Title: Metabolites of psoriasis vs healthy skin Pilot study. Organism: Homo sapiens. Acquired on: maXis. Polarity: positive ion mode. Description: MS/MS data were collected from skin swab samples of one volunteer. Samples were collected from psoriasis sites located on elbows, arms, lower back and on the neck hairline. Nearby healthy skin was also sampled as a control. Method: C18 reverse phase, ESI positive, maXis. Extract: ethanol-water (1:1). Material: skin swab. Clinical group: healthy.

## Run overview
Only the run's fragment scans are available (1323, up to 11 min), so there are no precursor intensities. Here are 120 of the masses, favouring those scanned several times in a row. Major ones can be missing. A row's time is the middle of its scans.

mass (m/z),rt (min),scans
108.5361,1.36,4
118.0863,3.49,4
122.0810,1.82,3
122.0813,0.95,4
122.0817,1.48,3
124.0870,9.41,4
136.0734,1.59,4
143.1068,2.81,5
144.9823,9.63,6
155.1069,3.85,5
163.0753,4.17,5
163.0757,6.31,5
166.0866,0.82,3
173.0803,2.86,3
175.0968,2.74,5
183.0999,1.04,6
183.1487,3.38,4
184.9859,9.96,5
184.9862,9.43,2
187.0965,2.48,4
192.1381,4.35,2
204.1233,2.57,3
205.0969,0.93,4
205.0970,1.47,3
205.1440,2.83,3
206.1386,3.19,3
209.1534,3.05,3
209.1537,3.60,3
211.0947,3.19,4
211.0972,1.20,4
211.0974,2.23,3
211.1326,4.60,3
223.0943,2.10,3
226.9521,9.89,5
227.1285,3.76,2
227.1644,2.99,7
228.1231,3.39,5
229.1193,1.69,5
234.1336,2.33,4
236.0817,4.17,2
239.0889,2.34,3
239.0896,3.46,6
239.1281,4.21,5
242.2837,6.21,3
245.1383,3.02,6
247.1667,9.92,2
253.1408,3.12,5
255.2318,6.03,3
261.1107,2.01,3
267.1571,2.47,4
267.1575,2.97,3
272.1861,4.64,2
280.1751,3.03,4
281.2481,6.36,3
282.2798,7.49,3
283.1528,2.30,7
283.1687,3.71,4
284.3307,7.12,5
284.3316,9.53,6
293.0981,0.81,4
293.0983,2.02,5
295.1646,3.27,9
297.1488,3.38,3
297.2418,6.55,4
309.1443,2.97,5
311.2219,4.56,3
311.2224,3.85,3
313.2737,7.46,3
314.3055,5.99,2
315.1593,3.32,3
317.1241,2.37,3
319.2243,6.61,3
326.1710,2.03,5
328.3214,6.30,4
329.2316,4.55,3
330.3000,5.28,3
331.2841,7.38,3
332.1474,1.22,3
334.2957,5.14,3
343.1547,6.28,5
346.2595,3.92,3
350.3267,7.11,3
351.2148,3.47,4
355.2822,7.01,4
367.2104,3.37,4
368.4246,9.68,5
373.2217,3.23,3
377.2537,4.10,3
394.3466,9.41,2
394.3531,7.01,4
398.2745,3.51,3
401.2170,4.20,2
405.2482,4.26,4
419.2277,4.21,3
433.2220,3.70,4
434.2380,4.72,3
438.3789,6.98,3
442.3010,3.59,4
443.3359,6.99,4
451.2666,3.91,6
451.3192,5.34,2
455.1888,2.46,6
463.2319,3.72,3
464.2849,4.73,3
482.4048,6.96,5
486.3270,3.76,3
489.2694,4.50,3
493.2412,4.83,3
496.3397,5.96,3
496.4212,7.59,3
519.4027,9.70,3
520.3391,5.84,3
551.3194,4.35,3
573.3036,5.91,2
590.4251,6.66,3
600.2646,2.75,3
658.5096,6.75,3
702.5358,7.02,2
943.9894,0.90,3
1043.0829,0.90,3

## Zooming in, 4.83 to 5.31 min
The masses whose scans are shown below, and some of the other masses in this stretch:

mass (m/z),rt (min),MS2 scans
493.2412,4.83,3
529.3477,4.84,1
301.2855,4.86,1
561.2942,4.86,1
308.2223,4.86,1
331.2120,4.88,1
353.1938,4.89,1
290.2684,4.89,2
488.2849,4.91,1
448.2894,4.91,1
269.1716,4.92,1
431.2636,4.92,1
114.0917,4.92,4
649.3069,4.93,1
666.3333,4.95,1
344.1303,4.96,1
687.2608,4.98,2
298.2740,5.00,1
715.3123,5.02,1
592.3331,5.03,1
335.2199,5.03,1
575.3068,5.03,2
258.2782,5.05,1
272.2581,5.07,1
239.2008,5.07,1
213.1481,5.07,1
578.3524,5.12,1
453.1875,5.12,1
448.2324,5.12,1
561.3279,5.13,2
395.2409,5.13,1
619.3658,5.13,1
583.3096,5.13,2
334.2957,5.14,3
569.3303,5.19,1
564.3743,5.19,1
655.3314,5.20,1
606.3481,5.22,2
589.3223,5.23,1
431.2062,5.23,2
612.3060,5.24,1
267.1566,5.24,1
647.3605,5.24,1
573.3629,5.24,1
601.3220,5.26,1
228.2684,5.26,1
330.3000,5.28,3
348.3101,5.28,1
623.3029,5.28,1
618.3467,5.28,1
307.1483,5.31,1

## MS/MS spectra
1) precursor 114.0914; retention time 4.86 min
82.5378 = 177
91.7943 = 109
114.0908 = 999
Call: Ion formula C6H12NO+; adduct and structure open. This scan alone may not settle the call.

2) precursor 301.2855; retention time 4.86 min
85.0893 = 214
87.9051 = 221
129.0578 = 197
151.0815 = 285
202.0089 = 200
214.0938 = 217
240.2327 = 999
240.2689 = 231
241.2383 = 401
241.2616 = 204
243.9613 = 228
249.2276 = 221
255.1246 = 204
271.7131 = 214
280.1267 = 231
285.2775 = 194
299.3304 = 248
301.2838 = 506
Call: Best ion formula, uncertain: C17H37N2O2+. Much of the strong signal is not assigned to this ion.

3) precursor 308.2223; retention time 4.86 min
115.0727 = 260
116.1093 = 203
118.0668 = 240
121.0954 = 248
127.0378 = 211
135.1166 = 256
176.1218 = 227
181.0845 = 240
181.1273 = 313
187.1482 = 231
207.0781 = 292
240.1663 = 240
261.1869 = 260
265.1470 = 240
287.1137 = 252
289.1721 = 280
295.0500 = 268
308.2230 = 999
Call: Best ion formula, uncertain: C18H30NO3+. Much of the strong signal is not assigned to this ion.

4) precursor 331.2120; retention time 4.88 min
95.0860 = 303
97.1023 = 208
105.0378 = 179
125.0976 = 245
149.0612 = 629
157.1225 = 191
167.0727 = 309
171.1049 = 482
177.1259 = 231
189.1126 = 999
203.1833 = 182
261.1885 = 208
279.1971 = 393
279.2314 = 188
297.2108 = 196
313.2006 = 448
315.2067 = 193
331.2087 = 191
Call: Best ion formula, uncertain: C17H31O6+. Much of the strong signal is not assigned to this ion.

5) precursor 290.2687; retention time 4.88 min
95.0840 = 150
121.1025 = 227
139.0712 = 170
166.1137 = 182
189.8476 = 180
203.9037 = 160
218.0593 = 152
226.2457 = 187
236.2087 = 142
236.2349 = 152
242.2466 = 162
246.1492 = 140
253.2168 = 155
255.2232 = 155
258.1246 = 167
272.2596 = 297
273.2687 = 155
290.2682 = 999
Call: Formula: undetermined. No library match.

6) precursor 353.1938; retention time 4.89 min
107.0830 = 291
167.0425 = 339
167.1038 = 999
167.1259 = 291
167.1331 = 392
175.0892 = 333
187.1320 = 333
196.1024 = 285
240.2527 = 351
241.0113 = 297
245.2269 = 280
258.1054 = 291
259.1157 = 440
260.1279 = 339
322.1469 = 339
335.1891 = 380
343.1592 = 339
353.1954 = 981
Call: Ion formula C17H30NaO6+; adduct and structure open. This ion alone may not settle the call. Much of the strong signal is not assigned to this ion.

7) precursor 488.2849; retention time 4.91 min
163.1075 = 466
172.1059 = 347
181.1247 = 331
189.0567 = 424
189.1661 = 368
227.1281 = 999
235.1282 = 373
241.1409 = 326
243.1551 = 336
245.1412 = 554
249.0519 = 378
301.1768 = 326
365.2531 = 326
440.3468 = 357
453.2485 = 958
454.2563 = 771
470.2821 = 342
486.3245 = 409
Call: Mass differences fit H2O + NH3 to 453.2485. Small ions: 163.1075 C6H15N2O3+. Formula: undetermined. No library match.

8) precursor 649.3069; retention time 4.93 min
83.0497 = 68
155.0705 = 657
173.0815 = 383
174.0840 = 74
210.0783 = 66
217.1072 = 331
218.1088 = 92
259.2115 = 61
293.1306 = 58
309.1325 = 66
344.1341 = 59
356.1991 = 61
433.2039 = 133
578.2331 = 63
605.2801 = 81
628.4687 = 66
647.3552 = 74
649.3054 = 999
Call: Ion formula C30H49O15+; adduct and structure open. This ion alone may not settle the call. (p = 0.93).
Assigned peaks: m/z 649.3054 C30H49O15+ (precursor); m/z 605.2801 C28H45O14+ loss of C2H4O; m/z 309.1325 C16H21O6+; m/z 217.1072 C10H17O5+; m/z 173.0815 C8H13O4+; m/z 155.0705 C8H11O3+; m/z 83.0497 C5H7O+

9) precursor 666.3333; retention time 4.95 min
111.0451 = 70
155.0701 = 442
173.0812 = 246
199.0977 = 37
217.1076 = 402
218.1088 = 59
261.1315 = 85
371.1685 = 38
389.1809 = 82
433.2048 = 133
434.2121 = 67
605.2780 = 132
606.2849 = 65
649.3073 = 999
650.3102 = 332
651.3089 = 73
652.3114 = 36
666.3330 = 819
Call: Ion C30H52NO15+, likely [M+NH4]+ of C30H48O15; structure open. (p = 0.92). Class: Carboxylic acids and derivatives.
Ranked candidates for C30H48O15 [M+NH4]+: O=C1CCCCC(=O)OCCOCCOC(=O)CCCCC(=O)OCCOCCOC(=O)CCCCC(=O)OCCOCCO1 (in silico) 0.21; something else 0.79
Assigned peaks: m/z 666.3330 C30H52NO15+ (precursor); m/z 649.3073 C30H49O15+ loss of NH3; m/z 605.2780 C28H45O14+ loss of C2H7NO; m/z 433.2048 C20H33O10+; m/z 389.1809 C18H29O9+; m/z 217.1076 C10H17O5+; m/z 173.0812 C8H13O4+; m/z 155.0701 C8H11O3+

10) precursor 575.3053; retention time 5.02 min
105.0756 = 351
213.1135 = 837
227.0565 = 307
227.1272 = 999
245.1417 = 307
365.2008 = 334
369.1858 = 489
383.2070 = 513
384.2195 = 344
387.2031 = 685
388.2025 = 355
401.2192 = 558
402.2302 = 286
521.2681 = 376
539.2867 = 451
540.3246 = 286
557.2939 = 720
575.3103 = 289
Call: Mass differences fit H2O to 557.2939. Formula: undetermined. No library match.

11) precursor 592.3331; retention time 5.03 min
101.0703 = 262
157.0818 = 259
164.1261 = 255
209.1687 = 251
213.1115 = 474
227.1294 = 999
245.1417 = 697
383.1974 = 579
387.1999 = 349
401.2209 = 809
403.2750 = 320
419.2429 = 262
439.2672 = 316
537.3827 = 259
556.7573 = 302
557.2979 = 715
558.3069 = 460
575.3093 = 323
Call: Small ions: 101.0703 C4H9N2O+. Candidate ion formulas, none certain: C29H46N5O8+, score 0.08. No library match.

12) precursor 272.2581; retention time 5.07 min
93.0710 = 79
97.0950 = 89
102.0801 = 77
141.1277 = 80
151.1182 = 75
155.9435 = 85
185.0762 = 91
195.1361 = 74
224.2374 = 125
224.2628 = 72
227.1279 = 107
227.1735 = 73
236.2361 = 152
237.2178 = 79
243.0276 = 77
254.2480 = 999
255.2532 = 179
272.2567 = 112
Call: Ion C16H34NO2+, likely [M+H]+ of C16H33NO2; structure open. (p = 0.77).
Assigned peaks: m/z 272.2567 C16H34NO2+ (precursor); m/z 254.2480 C16H32NO+ loss of H2O; m/z 224.2374 C15H30N+ loss of CH4O2; m/z 141.1277 C9H17O+ loss of C7H17NO

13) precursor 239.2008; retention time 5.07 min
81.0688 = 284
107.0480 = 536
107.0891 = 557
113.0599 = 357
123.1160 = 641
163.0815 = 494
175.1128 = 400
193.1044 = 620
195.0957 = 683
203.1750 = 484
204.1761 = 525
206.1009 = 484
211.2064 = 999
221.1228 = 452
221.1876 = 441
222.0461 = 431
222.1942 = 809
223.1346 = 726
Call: Ion formula C15H27O2+; adduct and structure open.

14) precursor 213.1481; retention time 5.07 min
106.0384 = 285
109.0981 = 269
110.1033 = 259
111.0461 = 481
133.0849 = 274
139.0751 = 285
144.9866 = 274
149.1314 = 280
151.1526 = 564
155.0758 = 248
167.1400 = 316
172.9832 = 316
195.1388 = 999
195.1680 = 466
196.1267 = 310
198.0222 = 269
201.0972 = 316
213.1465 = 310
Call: Ion formula C12H21O3+; adduct and structure open. This scan alone may not settle the call. Much of the strong signal is not assigned to this ion.

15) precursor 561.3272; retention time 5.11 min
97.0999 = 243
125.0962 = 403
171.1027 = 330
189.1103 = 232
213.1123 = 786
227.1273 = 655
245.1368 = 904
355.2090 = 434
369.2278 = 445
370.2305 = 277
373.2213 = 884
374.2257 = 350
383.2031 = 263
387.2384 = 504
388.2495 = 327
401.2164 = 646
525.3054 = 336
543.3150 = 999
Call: Best ion formula, uncertain: C28H49O11+.

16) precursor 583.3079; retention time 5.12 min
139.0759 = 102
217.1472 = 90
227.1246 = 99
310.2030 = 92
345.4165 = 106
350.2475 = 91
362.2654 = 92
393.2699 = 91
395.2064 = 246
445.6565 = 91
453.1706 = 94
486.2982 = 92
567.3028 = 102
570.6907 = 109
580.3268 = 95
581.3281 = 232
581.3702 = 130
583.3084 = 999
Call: Ion formula C28H48NaO11+; adduct and structure open. This ion alone may not settle the call.

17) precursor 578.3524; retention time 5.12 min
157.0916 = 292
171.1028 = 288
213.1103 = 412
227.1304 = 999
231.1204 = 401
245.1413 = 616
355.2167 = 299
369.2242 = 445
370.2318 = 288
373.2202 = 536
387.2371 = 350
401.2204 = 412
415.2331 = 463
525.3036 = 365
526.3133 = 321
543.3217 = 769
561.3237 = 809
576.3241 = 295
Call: Mass differences fit NH3 to 561.3237. Formula: undetermined. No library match.

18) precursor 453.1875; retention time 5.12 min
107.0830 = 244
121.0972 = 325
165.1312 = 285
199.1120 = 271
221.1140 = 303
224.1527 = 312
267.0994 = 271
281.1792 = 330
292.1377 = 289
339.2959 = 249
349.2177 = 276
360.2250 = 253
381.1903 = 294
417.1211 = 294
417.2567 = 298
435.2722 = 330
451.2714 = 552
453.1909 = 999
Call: Best ion formula, uncertain: C24H30NaO7+. This ion alone may not settle the call. Much of the strong signal is not assigned to this ion.

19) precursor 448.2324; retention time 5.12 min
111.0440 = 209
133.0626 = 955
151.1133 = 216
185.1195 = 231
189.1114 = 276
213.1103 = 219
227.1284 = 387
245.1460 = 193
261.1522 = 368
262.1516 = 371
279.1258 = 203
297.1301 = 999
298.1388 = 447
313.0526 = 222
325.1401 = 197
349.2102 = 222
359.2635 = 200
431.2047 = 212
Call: Best ion formula, uncertain: C24H34NO7+. This scan alone may not settle the call. Much of the strong signal is not assigned to this ion.

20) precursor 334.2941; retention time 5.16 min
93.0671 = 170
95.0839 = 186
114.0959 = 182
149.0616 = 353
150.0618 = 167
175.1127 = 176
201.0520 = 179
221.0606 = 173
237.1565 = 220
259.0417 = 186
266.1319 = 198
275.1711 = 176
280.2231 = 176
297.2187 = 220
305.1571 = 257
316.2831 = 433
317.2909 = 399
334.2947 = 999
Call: Best ion formula, uncertain: C18H40NO4+. This scan alone may not settle the call. Much of the strong signal is not assigned to this ion.

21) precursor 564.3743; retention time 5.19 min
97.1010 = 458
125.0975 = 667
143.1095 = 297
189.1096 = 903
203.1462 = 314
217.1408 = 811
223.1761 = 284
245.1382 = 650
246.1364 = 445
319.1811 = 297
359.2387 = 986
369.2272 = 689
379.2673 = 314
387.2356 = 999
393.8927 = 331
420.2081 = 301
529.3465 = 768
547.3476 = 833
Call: Mass differences fit NH3 to 547.3476. Small ions: 97.1010 C7H13+. Formula: undetermined. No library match.

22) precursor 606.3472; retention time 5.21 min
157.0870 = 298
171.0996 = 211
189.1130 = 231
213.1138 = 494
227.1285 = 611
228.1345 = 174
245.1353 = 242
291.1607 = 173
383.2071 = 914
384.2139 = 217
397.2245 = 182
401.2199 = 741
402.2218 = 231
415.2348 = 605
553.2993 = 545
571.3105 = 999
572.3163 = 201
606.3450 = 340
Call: Ion formula C29H52NO12+; adduct and structure open. (p = 0.98). Class: Glycerolipids.
Assigned peaks: m/z 606.3450 C29H52NO12+ (precursor); m/z 571.3105 C29H47O11+ loss of H2O + NH3; m/z 553.2993 C29H45O10+ loss of 2 H2O + NH3; m/z 384.2139 C20H32O7+•; m/z 383.2071 C20H31O7+; m/z 291.1607 C20H21NO+•; m/z 227.1285 C12H19O4+; m/z 213.1138 C14H15NO+•; m/z 189.1130 C9H17O4+

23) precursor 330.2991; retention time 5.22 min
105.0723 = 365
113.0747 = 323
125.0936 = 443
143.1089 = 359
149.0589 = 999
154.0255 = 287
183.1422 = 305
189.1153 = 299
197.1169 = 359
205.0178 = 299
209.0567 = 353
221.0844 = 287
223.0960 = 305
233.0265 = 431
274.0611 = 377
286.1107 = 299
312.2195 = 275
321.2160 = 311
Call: Best ion formula, uncertain: C19H40NO3+. This scan alone may not settle the call. Much of the strong signal is not assigned to this ion.

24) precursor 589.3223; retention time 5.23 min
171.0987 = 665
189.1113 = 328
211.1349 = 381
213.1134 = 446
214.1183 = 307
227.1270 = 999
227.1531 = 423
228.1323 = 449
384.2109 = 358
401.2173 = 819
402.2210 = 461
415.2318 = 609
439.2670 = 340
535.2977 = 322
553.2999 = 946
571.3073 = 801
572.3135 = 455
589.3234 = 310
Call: Ion formula C29H49O12+; adduct and structure open. This ion alone may not settle the call.

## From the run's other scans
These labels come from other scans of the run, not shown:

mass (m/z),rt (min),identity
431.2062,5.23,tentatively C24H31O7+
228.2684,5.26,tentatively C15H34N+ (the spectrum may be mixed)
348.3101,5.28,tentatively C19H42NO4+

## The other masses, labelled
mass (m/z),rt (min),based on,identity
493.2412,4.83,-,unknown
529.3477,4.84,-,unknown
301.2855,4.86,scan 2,tentatively C17H37N2O2+ (the spectrum may be mixed)
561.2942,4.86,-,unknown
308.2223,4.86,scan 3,tentatively C18H30NO3+ (the spectrum may be mixed)
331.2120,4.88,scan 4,tentatively C17H31O6+ (the spectrum may be mixed)
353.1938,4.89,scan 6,probably C17H30NaO6+ (the spectrum may be mixed)
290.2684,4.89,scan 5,unknown
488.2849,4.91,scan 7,unknown
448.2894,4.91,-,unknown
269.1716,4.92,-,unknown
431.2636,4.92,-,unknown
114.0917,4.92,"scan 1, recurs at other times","probably C6H12NO+ (perhaps background, or a peak's tail)"
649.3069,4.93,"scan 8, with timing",probably [M+H]+ of the molecule that gives 666.3333 (C30H48O15)
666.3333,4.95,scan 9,probably C30H48O15 [M+NH4]+
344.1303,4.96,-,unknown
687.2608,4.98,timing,probably [M+K]+ of the molecule that gives 666.3333 (C30H48O15)
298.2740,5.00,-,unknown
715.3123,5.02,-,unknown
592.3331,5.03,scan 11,unknown
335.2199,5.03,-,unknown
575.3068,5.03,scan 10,unknown
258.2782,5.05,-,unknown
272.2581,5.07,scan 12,probably C16H33NO2 [M+H]+
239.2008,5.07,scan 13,probably C15H27O2+
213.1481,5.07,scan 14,probably C12H21O3+ (the spectrum may be mixed)
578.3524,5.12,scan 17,unknown
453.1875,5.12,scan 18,tentatively C24H30NaO7+ (the spectrum may be mixed)
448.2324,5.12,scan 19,tentatively C24H34NO7+ (the spectrum may be mixed)
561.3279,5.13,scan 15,tentatively C28H49O11+
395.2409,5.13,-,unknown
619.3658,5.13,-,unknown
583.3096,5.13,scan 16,probably C28H48NaO11+
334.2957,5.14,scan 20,tentatively C18H40NO4+ (the spectrum may be mixed)
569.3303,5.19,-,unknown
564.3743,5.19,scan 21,unknown
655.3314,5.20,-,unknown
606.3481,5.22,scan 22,C29H52NO12+
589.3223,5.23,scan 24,probably C29H49O12+
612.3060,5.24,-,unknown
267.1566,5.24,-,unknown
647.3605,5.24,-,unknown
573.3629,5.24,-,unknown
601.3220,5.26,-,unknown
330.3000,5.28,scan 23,tentatively C19H40NO3+ (the spectrum may be mixed)
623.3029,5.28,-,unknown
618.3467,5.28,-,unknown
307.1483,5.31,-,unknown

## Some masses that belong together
- At 4.95 min, 3 masses probably come from one molecule, C30H48O15: 666.3333 [M+NH4]+, 649.3069 [M+H]+ and 687.2608 [M+K]+.